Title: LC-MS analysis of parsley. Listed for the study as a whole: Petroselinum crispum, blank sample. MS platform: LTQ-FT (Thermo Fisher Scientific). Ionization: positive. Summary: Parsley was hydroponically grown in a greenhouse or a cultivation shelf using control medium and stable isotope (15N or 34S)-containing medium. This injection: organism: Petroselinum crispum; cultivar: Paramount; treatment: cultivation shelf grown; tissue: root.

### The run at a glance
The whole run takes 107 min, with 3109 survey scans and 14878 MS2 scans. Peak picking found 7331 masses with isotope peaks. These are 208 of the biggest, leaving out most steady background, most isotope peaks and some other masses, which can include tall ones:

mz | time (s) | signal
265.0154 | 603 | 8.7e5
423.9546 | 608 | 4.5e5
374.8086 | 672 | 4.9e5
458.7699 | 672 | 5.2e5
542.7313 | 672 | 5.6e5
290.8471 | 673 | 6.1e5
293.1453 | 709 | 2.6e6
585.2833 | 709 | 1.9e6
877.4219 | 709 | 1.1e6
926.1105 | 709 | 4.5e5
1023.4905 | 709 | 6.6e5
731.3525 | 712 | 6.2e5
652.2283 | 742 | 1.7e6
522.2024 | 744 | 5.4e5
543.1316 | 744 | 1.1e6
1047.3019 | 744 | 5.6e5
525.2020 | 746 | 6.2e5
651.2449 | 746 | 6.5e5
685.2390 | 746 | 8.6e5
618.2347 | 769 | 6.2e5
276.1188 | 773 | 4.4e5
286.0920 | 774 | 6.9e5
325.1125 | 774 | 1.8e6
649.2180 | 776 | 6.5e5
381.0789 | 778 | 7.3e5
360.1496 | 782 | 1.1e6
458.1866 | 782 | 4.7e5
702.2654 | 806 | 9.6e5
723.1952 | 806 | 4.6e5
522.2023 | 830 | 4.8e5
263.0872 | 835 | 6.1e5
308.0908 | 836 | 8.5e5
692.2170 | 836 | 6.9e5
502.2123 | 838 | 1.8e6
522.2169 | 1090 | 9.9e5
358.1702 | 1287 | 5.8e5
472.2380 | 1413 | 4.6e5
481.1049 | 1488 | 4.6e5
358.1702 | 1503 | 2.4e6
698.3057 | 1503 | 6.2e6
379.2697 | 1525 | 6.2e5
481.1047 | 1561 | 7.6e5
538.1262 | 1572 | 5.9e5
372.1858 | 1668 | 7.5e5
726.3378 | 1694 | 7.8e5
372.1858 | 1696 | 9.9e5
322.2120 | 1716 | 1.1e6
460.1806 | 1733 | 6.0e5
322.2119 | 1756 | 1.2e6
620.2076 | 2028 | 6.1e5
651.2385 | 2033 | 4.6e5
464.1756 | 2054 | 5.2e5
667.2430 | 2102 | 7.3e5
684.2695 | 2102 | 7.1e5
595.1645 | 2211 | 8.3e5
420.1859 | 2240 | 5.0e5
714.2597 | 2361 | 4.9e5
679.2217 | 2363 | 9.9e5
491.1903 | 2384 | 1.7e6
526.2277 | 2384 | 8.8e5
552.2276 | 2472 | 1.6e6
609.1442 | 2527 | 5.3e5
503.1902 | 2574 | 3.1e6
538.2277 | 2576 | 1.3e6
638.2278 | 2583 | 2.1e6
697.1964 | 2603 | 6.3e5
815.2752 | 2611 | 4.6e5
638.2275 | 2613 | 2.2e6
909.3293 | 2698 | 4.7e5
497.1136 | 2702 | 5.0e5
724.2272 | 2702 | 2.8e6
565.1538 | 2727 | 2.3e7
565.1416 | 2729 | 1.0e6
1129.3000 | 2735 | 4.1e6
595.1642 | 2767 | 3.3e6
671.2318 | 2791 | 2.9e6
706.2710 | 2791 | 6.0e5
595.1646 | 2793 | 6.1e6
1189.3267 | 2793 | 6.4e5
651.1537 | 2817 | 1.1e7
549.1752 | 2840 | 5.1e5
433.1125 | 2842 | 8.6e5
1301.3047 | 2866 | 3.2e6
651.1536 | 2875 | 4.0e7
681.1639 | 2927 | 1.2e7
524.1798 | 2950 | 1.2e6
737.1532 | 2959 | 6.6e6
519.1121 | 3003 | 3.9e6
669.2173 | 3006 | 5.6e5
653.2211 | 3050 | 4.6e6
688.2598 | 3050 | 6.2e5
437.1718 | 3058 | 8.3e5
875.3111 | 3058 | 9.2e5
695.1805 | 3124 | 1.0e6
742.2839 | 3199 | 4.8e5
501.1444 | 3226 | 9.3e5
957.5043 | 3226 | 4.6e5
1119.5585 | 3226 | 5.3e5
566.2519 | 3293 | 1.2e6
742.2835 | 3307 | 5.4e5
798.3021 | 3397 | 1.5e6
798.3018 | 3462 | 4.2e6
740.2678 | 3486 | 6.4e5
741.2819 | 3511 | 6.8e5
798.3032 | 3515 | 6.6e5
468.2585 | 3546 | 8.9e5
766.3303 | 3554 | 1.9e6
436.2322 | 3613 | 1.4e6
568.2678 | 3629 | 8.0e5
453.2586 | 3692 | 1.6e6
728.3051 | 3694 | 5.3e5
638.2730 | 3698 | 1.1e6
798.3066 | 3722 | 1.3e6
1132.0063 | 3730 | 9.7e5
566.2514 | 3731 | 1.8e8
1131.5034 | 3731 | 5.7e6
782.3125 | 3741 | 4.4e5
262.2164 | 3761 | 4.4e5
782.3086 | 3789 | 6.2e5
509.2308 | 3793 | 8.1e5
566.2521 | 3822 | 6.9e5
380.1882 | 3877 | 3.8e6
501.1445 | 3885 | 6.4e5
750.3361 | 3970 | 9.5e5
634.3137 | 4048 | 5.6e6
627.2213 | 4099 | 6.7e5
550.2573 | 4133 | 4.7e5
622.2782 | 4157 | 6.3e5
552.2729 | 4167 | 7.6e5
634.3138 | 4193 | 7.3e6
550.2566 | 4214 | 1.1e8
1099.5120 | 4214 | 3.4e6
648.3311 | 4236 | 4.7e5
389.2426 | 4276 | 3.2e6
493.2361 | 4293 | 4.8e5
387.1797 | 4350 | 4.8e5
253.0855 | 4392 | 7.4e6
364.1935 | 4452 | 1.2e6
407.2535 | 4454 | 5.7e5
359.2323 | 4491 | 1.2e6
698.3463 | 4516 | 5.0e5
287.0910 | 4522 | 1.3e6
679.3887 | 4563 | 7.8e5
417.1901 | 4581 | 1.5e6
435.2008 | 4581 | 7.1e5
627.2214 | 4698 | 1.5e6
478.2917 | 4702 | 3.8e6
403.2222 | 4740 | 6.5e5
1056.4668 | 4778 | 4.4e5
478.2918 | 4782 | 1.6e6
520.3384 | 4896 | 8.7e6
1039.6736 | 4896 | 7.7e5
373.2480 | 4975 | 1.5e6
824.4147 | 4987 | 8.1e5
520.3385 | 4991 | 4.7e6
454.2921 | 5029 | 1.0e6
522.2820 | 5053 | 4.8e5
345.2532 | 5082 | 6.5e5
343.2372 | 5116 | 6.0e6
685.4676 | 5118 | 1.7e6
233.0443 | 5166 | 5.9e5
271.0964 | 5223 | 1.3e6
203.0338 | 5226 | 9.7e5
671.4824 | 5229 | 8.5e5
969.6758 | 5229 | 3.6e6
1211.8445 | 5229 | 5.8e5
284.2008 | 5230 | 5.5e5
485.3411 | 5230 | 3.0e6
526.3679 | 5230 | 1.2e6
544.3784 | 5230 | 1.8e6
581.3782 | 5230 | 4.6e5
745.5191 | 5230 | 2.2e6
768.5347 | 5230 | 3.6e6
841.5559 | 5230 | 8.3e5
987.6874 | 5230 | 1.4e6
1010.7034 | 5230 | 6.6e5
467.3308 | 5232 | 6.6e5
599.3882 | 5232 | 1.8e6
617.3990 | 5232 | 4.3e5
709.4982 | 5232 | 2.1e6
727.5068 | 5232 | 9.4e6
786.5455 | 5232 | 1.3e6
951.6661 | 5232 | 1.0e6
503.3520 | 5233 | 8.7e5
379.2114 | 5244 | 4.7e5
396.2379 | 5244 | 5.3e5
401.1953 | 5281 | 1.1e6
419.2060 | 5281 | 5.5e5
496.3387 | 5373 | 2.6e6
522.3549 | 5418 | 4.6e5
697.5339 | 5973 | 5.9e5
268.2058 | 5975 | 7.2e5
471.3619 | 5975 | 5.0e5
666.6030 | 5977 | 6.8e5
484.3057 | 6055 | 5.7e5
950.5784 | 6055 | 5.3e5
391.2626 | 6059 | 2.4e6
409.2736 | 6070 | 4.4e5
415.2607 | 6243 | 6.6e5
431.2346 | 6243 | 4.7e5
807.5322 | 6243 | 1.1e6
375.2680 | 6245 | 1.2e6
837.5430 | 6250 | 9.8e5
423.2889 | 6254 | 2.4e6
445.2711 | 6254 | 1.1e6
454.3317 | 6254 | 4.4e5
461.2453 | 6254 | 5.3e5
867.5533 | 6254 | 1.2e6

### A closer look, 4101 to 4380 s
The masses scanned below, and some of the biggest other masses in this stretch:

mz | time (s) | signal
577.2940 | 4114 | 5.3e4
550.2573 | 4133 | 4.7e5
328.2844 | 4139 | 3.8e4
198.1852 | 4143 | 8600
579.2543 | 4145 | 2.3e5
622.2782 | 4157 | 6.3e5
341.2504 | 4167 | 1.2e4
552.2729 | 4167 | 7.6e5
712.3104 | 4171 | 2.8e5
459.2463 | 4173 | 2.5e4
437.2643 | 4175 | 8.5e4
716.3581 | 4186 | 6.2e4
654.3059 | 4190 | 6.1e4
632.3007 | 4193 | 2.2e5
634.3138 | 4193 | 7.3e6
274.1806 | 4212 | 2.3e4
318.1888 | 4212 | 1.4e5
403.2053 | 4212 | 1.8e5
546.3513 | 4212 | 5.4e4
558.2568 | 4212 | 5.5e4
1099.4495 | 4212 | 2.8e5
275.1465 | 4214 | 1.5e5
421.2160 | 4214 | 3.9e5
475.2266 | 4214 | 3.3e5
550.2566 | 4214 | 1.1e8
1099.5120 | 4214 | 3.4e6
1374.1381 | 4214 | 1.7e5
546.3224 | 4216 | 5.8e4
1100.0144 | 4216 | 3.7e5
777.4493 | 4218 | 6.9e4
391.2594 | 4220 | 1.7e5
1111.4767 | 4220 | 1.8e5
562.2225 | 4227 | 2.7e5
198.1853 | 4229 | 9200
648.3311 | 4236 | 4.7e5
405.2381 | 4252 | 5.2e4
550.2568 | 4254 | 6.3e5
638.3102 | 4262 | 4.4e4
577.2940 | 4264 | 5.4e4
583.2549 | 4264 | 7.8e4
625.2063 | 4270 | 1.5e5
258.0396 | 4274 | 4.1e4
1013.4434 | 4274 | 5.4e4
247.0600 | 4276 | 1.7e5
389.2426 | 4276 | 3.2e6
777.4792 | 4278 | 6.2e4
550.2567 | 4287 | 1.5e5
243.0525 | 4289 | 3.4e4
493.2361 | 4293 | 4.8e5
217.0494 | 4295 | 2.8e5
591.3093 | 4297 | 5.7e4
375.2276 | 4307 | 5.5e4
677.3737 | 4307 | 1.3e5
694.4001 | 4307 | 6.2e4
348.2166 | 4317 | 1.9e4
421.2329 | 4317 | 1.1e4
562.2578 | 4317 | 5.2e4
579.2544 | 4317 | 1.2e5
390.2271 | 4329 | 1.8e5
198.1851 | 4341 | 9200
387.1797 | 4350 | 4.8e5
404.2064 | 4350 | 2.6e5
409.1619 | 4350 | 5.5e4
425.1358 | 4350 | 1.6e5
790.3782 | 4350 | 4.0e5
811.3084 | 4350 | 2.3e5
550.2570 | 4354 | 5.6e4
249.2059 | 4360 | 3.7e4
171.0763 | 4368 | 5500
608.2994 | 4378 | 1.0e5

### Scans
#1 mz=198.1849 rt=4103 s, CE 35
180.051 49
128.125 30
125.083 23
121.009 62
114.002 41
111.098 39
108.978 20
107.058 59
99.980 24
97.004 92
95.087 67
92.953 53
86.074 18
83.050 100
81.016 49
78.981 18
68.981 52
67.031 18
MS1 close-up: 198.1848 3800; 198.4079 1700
Best ion formula, uncertain: C12H24NO+. Much of the strong signal is not assigned to this ion.

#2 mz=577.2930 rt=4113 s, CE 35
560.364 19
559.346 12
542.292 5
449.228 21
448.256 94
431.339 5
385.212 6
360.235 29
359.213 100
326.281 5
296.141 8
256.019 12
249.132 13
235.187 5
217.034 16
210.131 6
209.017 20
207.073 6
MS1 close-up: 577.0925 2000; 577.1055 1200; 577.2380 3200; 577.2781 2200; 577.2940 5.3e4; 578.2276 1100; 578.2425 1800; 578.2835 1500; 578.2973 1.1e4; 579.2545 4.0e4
Candidate ion formulas, none certain: C30H45N2O7S+, score 0.20.

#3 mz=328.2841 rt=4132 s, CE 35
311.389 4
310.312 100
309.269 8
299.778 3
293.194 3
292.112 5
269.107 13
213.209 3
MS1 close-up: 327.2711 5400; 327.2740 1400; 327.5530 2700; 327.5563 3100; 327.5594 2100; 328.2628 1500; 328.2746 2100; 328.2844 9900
Best ion formula, uncertain: C19H38NO3+. Much of the strong signal is not assigned to this ion. The spectrum may be mixed.

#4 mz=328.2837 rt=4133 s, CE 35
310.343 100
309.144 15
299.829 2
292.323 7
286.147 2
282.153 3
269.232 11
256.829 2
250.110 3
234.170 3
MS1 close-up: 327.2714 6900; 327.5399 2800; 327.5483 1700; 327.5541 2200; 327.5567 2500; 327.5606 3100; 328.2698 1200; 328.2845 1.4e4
Best ion formula, uncertain: C19H38NO3+. A better scan would help confirm this. Much of the strong signal is not assigned to this ion. The spectrum may be mixed.

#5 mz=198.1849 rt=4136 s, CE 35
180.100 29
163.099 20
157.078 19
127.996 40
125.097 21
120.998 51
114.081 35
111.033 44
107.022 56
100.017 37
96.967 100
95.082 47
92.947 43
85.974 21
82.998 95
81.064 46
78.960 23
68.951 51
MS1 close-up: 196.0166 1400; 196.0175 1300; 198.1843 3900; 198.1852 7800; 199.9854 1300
Best ion formula, uncertain: C12H24NO+. Much of the strong signal is not assigned to this ion.

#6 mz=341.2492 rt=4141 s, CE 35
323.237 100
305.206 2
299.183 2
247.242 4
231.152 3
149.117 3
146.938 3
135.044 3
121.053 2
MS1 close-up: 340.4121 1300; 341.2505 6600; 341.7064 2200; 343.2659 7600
[M+H]+ of C20H33FO3; best candidate, uncertain: CC1(O)CCC2C3CCC4CC(O)CCC4(C)C3(F)C(O)CC21C. (p = 0.69).
Fragment ions: 323.237 C20H32FO2+ (H2O lost)

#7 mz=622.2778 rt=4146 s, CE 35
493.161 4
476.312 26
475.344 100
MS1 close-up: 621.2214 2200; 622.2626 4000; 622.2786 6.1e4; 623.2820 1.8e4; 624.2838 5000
Candidate ion formulas, none certain: C33H45KNO8+, score 0.09.

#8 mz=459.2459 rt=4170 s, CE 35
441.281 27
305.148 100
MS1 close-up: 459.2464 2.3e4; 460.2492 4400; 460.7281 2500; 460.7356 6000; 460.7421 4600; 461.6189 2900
Candidate ion formulas, none certain: C23H36N2NaO6+, score 0.29.

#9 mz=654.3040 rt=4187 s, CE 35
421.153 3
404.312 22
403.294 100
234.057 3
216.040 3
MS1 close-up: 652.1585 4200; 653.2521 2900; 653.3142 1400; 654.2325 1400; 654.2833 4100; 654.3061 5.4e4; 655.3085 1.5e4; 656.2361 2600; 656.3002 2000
No annotation.

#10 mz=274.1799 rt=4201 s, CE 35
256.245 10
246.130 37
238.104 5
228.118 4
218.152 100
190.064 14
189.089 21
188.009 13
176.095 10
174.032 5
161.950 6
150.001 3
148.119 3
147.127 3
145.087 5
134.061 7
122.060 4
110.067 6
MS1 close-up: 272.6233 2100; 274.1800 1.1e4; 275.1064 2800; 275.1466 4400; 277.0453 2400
Best ion formula, uncertain: C17H24NO2+. Much of the strong signal is not assigned to this ion.

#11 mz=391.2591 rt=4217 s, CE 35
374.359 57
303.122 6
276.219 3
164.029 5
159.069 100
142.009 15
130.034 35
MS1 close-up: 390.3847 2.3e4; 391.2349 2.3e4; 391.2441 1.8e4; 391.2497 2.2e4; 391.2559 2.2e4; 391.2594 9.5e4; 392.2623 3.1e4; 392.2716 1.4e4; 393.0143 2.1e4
Best ion formula, uncertain: C22H35N2O4+. Much of the strong signal is not assigned to this ion.

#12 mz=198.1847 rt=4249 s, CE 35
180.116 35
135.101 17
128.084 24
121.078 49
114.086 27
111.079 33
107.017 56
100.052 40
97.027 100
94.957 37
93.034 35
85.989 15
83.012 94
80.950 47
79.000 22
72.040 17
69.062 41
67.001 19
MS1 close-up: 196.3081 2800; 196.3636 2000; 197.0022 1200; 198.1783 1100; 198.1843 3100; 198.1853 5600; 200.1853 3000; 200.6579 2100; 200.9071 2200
Unassigned.

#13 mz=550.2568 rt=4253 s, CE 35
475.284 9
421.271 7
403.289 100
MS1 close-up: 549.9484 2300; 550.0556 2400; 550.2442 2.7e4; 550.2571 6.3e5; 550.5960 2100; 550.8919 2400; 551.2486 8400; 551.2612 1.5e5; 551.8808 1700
No annotation.

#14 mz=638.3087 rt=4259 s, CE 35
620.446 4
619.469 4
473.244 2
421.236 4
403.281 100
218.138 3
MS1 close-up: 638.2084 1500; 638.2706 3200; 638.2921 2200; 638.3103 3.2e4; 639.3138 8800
Candidate ion formulas, none certain: C37H45NNaO7+, score 0.15.

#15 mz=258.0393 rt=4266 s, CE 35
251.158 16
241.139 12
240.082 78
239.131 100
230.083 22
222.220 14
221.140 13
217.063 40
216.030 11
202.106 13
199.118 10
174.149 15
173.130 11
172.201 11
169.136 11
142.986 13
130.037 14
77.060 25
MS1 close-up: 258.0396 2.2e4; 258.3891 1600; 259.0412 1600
Mass differences fit C2H2O to 216.030. Fragments with one fitting formula: 77.060 C3H9O2+.

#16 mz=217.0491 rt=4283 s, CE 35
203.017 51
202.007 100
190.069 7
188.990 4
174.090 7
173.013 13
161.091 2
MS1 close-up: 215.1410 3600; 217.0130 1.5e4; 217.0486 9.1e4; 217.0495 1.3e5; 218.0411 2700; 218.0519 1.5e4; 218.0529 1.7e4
Best ion formula, uncertain: C12H9O4+. A better scan would help confirm this. Much of the strong signal is not assigned to this ion.

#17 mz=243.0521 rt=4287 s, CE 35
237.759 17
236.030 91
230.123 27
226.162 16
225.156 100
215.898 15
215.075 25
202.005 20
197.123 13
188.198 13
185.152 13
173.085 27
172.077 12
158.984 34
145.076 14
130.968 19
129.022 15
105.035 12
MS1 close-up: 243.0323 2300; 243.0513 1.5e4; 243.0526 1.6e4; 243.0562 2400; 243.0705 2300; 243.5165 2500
Fragments with one fitting formula: 145.076 C9H9N2+. The spectrum may be mixed.

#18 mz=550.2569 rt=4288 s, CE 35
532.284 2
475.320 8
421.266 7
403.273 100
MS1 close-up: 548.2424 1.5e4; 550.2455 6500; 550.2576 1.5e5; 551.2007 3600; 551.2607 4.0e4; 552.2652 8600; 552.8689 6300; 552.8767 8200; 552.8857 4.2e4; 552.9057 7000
Candidate ion formulas, none certain: C28H41NO8P+, score 0.24.

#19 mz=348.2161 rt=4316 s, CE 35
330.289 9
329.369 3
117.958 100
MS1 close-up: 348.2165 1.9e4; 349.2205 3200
Best ion formula, uncertain: C20H30NO4+. A better scan would help confirm this. Much of the strong signal is not assigned to this ion.

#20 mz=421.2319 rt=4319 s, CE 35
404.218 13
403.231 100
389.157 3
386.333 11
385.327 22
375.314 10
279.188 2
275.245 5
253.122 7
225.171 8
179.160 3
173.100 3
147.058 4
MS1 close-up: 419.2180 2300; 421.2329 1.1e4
Best ion formula, uncertain: C22H33N2O6+. Much of the strong signal is not assigned to this ion.

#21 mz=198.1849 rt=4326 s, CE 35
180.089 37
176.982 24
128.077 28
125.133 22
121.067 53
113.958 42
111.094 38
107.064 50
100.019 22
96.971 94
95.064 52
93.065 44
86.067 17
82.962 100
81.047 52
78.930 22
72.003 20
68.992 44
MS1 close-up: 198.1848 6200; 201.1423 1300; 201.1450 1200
Best ion formula, uncertain: C12H24NO+. Much of the strong signal is not assigned to this ion.

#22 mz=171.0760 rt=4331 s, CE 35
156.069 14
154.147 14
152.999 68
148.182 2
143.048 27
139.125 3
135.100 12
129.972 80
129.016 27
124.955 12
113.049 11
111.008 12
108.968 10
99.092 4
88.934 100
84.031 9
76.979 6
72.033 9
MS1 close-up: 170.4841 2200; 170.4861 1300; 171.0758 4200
Mass differences fit HCl to 135.100. Fragments with one fitting formula: 111.008 C5H3O3+.

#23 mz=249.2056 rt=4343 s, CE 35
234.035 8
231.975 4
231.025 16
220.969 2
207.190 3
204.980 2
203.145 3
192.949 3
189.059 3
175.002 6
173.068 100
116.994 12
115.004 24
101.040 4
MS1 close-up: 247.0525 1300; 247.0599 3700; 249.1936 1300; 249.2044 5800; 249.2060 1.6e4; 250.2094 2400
Reads as inorganic or metal-containing ion. A better scan would help confirm this. (p = 0.78)

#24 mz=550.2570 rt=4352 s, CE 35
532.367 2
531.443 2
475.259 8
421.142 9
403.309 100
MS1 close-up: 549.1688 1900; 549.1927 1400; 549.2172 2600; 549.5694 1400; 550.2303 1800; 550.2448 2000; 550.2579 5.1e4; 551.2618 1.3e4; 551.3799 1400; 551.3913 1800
Candidate ion formulas, none certain: C28H41NO8P+, score 0.12.

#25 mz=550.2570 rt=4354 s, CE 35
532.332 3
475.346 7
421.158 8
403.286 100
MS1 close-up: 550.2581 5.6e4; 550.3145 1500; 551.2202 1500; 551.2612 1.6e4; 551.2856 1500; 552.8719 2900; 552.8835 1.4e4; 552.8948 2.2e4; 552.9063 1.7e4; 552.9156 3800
Candidate ion formulas, none certain: C28H41NO8P+, score 0.36.

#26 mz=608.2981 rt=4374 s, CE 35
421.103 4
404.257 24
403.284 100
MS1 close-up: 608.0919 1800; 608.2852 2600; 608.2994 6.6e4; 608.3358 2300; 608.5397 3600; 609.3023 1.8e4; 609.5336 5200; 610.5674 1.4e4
Candidate ion formulas, none certain: C31H47NO9P+, score 0.63. Top candidate: [M+H]+ of C31H46NO9P. Assuming C31H47NO9P+: assigned ions: 421.103 C20H22O8P+, 403.284 C25H39O4+.

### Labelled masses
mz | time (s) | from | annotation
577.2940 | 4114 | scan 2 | no label
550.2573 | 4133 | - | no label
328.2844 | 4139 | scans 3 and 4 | tentatively C19H38NO3+ (the spectrum may be mixed)
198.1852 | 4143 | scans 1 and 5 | tentatively C12H24NO+ (the spectrum may be mixed)
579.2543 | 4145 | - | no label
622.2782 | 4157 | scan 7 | no label
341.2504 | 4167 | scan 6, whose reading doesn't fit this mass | no label
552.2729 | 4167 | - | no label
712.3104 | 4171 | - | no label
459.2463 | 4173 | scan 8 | no label
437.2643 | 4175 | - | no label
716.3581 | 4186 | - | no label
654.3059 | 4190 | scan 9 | no label
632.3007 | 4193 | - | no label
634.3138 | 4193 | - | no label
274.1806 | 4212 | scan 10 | tentatively C17H24NO2+ (the spectrum may be mixed)
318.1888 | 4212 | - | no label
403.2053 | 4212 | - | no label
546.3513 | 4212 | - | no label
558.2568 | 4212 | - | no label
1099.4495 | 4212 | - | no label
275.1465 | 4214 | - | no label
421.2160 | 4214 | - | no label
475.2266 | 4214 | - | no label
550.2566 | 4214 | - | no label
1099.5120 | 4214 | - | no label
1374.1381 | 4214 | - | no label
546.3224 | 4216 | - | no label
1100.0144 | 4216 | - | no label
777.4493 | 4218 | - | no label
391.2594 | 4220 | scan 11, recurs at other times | tentatively C22H35N2O4+ (the spectrum may be mixed) (perhaps background, or a peak's tail)
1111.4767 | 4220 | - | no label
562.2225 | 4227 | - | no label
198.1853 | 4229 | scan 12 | no label
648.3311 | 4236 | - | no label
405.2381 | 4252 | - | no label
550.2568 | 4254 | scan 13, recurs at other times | no label (perhaps background, or a peak's tail)
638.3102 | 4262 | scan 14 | no label
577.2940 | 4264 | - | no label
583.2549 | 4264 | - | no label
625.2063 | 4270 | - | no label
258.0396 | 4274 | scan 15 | no label
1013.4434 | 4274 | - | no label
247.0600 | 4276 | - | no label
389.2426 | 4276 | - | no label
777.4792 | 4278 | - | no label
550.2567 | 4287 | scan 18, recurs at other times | no label (perhaps background, or a peak's tail)
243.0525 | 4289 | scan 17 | no label
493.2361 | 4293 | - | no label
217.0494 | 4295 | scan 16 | tentatively C12H9O4+ (the spectrum may be mixed)
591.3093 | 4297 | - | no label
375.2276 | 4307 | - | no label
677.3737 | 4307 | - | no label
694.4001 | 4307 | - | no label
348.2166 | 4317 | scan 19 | tentatively C20H30NO4+ (the spectrum may be mixed)
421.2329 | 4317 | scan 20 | tentatively C22H33N2O6+ (the spectrum may be mixed)
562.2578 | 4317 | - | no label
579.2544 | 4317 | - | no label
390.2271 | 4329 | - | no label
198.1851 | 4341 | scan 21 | tentatively C12H24NO+ (the spectrum may be mixed)
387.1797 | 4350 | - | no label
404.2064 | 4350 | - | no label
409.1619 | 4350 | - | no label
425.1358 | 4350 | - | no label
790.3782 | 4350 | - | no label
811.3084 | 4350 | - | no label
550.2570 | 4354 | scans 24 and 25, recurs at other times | no label (perhaps background, or a peak's tail)
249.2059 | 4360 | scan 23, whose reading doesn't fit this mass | no label
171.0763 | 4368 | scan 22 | no label
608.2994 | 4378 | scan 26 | no label